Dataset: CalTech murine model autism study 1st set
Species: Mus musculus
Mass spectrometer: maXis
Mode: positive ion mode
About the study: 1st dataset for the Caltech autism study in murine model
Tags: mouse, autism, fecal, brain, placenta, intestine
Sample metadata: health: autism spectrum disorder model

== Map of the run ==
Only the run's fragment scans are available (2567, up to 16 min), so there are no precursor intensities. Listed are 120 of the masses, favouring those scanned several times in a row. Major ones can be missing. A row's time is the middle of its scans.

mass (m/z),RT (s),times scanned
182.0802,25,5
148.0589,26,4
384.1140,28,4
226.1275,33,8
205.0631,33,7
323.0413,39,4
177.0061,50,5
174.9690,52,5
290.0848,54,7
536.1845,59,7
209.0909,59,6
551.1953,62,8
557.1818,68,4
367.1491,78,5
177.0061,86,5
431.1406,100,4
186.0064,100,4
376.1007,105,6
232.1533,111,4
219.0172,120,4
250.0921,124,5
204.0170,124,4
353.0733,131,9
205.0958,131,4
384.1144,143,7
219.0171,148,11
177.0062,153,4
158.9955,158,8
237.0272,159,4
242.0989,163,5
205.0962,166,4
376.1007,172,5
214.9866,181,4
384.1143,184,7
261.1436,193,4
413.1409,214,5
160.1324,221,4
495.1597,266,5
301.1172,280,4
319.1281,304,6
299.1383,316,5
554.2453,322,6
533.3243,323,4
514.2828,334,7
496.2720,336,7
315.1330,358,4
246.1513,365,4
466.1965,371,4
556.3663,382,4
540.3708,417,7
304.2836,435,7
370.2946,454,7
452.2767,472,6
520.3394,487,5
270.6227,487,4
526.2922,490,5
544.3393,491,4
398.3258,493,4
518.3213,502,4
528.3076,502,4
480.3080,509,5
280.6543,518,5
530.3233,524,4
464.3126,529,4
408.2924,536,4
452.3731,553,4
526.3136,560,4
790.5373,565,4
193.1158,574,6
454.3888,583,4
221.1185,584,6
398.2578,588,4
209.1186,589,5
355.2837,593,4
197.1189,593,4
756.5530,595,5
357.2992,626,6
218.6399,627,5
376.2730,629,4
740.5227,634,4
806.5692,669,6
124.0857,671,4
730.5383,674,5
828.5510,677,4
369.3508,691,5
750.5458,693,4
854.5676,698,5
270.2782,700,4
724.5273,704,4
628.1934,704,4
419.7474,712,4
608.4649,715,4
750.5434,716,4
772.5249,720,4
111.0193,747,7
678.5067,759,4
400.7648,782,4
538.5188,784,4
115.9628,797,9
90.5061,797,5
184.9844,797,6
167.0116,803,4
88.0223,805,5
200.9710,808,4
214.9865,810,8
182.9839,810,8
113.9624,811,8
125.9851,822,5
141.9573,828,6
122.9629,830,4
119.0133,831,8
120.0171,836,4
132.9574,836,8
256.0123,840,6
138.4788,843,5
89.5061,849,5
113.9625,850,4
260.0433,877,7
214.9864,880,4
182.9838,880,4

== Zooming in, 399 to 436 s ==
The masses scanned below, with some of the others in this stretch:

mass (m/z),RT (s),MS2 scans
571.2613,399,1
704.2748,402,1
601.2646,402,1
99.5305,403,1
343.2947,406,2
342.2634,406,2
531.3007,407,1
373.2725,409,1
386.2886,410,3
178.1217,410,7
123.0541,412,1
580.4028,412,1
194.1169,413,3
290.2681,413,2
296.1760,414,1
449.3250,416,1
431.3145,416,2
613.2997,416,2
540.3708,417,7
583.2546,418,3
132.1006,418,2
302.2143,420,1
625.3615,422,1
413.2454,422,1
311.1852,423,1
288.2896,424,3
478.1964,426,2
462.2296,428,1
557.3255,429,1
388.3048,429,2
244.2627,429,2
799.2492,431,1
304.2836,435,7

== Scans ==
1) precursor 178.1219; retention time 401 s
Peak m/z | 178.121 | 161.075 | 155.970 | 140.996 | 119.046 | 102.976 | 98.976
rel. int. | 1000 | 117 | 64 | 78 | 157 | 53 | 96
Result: Ion formula probably C11H16NO+. A better scan would help confirm this.

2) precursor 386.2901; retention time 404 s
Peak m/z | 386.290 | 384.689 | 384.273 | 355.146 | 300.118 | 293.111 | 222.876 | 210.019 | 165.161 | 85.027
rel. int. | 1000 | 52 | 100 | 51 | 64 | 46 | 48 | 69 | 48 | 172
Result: Ion formula probably C21H40NO5+.

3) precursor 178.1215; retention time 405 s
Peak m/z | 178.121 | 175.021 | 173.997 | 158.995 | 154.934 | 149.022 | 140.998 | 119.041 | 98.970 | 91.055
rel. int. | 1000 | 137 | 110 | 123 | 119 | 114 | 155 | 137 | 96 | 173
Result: Ion formula probably C11H16NO+.

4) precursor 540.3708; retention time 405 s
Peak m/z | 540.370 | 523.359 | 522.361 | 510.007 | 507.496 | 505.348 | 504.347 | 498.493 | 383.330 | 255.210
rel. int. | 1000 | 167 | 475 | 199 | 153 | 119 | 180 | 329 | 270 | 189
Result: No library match. No confident formula. Mass differences fit 2 H2O to 504.347.

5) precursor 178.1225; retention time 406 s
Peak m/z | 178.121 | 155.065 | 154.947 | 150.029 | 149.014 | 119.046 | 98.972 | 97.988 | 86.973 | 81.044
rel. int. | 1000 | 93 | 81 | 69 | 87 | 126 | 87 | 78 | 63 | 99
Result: Ion formula probably C11H16NO+. A better scan would help confirm this.

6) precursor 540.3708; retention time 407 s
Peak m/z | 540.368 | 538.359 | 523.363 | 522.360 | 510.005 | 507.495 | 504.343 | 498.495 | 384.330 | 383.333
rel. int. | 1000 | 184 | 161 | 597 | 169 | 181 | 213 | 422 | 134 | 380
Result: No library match. No confident formula. Mass differences fit H2O to 522.360.

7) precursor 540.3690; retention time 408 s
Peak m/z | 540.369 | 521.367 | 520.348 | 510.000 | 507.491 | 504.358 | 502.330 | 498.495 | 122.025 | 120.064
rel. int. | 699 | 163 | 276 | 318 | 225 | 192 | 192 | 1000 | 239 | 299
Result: Ion formula probably C30H54NO5S+. A better scan would help confirm this. Some main peaks are unassigned, so the spectrum may be mixed.

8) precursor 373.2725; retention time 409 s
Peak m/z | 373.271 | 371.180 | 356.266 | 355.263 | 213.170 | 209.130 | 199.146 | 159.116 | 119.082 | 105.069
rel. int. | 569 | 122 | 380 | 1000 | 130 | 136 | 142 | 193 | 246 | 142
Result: Ion formula C24H37O3+; adduct and structure open.
Peaks:
  373.271 precursor
  355.263 C24H35O2+
  199.146 C15H19+
  159.116 C12H15+
  105.069 C8H9+

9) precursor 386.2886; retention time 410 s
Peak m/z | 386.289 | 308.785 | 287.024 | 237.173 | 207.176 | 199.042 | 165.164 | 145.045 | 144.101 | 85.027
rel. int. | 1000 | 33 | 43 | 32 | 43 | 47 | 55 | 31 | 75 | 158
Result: Level 3: CAR 14:1;O | C21H39NO5 | [M+H]+.
Peaks:
  386.289 precursor
  165.164 C12H21+
  144.101 C7H14NO2+

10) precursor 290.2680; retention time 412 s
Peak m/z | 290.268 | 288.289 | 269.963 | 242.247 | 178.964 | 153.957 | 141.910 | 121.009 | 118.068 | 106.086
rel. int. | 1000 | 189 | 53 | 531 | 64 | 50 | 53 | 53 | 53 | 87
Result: Ion formula probably C16H36NO3+.
Peaks:
  290.268 precursor
  242.247 C15H32NO+
  106.086 C4H12NO2+

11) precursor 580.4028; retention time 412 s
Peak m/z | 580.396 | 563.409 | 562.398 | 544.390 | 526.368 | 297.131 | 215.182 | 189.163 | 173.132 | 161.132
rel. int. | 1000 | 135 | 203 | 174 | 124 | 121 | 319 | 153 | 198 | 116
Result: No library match. No confident formula. Mass differences fit 3 H2O to 526.368. Fragments with one fitting formula: 173.132 C13H17+, 161.132 C12H17+.

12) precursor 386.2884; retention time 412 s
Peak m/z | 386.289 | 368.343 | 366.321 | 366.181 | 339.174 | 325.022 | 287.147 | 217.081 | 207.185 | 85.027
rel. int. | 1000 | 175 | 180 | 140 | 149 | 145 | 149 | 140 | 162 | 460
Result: Ion formula probably C21H40NO5+. A better scan would help confirm this. Some main peaks are unassigned, so the spectrum may be mixed.

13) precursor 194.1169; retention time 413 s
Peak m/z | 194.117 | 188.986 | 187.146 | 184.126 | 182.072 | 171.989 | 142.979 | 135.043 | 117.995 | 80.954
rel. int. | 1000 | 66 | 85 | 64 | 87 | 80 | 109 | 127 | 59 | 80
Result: Likely formula C11H15NO2 ([M+H]+, ion C11H16NO2+).

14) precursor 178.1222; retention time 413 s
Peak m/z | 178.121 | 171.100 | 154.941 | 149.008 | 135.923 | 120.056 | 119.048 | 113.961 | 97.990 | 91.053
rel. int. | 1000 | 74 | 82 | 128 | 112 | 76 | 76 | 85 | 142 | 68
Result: Ion formula probably C11H16NO+.

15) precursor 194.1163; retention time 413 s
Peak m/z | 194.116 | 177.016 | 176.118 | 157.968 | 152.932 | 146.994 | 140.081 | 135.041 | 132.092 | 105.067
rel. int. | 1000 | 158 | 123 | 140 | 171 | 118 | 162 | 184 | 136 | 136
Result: Ion formula C11H16NO2+; adduct and structure open. A better scan would help confirm this. Some main peaks are unassigned, so the spectrum may be mixed.

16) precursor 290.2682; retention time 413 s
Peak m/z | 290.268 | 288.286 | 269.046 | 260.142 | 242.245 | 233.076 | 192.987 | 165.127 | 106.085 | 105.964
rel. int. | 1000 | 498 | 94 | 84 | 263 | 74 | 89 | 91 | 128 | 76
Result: Ion formula probably C16H36NO3+. A better scan would help confirm this.

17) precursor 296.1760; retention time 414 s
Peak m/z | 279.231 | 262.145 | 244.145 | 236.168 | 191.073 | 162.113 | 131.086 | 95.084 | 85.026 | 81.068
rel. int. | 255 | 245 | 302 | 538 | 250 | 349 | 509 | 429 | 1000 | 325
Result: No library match. No confident formula. Fragments with one fitting formula: 131.086 C10H11+.

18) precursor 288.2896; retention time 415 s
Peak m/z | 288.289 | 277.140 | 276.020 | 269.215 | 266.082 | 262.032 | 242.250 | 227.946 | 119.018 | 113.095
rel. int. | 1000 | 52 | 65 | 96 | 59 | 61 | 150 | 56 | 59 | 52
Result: Ion formula probably C17H38NO2+.

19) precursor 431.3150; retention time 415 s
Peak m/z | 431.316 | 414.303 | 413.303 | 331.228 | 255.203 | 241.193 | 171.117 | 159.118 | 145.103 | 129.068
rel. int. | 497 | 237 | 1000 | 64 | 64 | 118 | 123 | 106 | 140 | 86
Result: Ion formula C27H43O4+; adduct and structure open.
Peaks:
  431.316 precursor
  413.303 C27H41O3+
  241.193 C18H25+
  171.117 C13H15+
  129.068 C10H9+

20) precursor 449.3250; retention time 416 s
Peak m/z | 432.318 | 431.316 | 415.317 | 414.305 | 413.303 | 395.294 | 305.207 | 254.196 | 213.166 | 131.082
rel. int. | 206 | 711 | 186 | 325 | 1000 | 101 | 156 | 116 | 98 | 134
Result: Ion formula C27H45O5+; adduct and structure open.

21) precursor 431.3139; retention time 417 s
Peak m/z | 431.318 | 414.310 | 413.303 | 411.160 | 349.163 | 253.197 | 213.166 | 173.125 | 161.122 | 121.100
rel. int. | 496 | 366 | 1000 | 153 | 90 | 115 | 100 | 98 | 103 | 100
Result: Ion formula probably C27H43O4+.
Peaks:
  414.310 C27H42O3+•
  413.303 C27H41O3+
  121.100 C9H13+

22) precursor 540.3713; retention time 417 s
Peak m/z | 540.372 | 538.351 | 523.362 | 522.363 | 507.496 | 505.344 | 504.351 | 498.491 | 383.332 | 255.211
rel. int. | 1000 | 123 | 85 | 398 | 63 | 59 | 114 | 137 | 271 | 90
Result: Ion formula C30H54NO5S+; adduct and structure open. A better scan would help confirm this.

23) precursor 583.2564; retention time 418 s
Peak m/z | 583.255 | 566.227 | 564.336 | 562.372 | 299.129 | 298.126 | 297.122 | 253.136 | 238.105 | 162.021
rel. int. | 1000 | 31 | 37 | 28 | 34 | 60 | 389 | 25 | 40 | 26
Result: Ion formula probably C33H35N4O6+.
Peaks:
  583.255 precursor
  566.227 C33H32N3O6+
  297.122 C17H17N2O3+
  253.136 C9H21N2O6+
  238.105 C12H16NO4+

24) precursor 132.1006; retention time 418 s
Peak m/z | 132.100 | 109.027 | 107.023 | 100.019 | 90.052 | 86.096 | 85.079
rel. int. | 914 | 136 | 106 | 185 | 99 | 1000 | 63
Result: Ion formula probably C6H14NO2+.
Peaks:
  132.100 precursor
  86.096 C5H12N+

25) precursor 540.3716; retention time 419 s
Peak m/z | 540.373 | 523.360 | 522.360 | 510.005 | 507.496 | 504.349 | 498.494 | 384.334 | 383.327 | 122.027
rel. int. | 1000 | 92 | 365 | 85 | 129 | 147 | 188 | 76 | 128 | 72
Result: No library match. No confident formula. Mass differences fit H2O to 522.360, 2 H2O to 504.349.

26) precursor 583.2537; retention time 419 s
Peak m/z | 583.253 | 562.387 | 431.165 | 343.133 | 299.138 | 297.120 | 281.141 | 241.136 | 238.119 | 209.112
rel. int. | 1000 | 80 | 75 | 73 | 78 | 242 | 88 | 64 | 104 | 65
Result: Ion formula probably C33H35N4O6+.
Peaks:
  583.253 precursor
  343.133 C26H17N+•
  299.138 C17H19N2O3+
  297.120 C17H17N2O3+
  281.141 C18H19NO2+•
  209.112 C7H17N2O5+

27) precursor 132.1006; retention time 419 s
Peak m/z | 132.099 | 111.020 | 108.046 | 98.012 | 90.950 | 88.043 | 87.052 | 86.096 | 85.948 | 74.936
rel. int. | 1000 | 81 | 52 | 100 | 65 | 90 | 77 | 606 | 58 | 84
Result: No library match. Ranked ion formulas (unconfirmed): C6H14NO2+ 0.12. Mass differences fit CH2O2 to 86.096. Fragments with one fitting formula: 86.096 C5H12N+.

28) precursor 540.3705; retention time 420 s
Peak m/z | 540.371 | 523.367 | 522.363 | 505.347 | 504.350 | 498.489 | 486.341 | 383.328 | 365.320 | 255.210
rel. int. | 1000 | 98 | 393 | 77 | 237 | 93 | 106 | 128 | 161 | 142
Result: Likely formula C30H53NO5S ([M+H]+, ion C30H54NO5S+).

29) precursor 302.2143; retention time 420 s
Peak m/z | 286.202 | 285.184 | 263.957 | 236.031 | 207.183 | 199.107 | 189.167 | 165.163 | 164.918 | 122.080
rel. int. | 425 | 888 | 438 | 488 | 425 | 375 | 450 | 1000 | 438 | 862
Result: Ion formula probably C16H32NO2S+. Some main peaks are unassigned, so the spectrum may be mixed.

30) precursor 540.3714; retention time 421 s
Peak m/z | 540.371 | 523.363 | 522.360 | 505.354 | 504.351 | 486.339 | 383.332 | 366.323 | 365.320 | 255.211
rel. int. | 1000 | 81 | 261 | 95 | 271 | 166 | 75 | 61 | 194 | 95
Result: Likely formula C30H53NO5S ([M+H]+, ion C30H54NO5S+). A better scan would help confirm this.
Peaks:
  540.371 precursor
  522.360 C30H52NO4S+
  504.351 C30H50NO3S+
  486.339 C30H48NO2S+
  383.332 C24H47OS+

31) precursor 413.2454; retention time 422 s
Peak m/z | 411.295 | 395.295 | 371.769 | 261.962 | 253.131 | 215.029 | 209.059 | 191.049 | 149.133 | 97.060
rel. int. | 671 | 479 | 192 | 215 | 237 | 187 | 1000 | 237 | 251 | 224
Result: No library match. No confident formula.

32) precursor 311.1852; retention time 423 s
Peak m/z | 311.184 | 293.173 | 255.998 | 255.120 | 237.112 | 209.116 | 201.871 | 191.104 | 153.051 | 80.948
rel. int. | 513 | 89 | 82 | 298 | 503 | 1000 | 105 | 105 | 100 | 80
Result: Ion formula probably C17H27O5+. A better scan would help confirm this.
Peaks:
  311.184 precursor
  293.173 C17H25O4+
  255.120 C13H19O5+
  237.112 C13H17O4+
  209.116 C12H17O3+
  191.104 C12H15O2+

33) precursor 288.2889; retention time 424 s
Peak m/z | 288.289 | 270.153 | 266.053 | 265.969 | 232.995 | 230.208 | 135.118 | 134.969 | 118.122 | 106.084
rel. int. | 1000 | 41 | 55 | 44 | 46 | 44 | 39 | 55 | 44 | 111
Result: Ion formula C17H38NO2+; adduct and structure open.

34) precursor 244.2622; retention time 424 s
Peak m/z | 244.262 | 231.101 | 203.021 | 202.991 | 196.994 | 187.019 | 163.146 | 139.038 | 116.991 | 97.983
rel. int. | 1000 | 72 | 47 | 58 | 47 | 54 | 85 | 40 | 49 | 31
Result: Ion formula probably C15H34NO+.

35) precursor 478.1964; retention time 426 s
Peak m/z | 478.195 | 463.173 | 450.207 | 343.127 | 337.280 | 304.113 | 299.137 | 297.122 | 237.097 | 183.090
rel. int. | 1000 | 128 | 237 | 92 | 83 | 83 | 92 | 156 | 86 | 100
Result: Ion formula probably C26H28N3O6+. A better scan would help confirm this.
Peaks:
  478.195 precursor
  463.173 C25H25N3O6+•
  343.127 C18H19N2O5+
  299.137 C17H19N2O3+
  297.122 C17H17N2O3+
  237.097 C12H15NO4+•
  183.090 C12H11N2+

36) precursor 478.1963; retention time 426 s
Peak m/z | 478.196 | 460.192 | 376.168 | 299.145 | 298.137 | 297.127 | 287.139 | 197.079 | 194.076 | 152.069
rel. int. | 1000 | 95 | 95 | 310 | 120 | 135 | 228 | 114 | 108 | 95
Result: Ion formula probably C26H28N3O6+. A better scan would help confirm this.

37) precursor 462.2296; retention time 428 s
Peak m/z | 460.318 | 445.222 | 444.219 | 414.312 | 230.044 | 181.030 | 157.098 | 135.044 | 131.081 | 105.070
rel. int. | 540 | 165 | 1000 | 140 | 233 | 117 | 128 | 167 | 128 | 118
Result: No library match. No confident formula. Mass differences fit H2O to 444.219. Fragments with one fitting formula: 105.070 C8H9+.

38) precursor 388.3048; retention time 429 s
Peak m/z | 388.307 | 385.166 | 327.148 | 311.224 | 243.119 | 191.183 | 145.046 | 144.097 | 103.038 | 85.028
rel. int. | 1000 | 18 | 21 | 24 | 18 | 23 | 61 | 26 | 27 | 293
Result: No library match. No confident formula. Fragments with one fitting formula: 103.038 C4H7O3+, 85.028 C4H5O2+.

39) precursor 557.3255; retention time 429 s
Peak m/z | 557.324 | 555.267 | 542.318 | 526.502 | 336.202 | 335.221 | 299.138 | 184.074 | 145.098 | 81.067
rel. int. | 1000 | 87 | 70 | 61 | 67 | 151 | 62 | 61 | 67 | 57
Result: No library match. No confident formula.

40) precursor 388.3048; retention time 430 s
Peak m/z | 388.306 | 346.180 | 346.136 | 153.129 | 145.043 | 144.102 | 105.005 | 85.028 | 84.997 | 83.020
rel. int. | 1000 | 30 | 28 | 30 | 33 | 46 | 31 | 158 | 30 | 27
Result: Fragments are those of a acylcarnitine. Mass fits CAR 14:0;O, C21H41NO5, as [M+H]+. Only the carbons, unsaturation and extra oxygens of the chain are known.
Peaks:
  388.306 precursor
  85.028 C4H5O2+

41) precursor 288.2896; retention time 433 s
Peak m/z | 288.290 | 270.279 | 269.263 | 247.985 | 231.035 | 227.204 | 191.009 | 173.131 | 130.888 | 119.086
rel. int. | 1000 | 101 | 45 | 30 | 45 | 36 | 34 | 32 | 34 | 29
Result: Ion formula probably C17H38NO2+.

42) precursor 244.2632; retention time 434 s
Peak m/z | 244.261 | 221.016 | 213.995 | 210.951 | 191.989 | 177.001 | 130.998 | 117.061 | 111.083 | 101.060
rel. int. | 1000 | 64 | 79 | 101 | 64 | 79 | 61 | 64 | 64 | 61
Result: Ion formula probably C15H34NO+. A better scan would help confirm this.

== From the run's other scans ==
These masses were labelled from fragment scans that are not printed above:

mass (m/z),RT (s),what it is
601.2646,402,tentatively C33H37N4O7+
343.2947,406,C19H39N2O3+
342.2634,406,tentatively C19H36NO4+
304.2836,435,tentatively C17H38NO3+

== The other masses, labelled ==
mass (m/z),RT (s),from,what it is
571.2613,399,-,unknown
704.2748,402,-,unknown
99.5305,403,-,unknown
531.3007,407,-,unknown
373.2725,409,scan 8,C24H37O3+
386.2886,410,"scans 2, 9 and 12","CAR 14:1;O, C21H39NO5 [M+H]+"
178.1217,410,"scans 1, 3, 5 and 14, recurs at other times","tentatively C11H16NO+ (perhaps background, or a peak's tail)"
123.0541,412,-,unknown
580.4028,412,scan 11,unknown
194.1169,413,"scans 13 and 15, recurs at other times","probably C11H15NO2 [M+H]+ (perhaps background, or a peak's tail)"
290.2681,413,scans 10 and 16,tentatively C16H36NO3+
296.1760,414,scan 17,unknown
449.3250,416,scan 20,probably C27H45O5+
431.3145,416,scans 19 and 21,C27H43O4+
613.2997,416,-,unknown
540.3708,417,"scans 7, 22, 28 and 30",probably C30H53NO5S [M+H]+
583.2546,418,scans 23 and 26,tentatively C33H35N4O6+
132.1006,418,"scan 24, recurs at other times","tentatively C6H14NO2+ (perhaps background, or a peak's tail)"
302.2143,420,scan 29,tentatively C16H32NO2S+ (the spectrum may be mixed)
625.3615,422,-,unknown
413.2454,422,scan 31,unknown
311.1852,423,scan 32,tentatively C17H27O5+
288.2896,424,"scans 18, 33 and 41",tentatively C17H38NO2+
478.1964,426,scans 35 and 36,tentatively C26H28N3O6+
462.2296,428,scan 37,unknown
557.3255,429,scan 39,unknown
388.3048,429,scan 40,"CAR 14:0;O, C21H41NO5 [M+H]+"
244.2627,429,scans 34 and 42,tentatively C15H34NO+
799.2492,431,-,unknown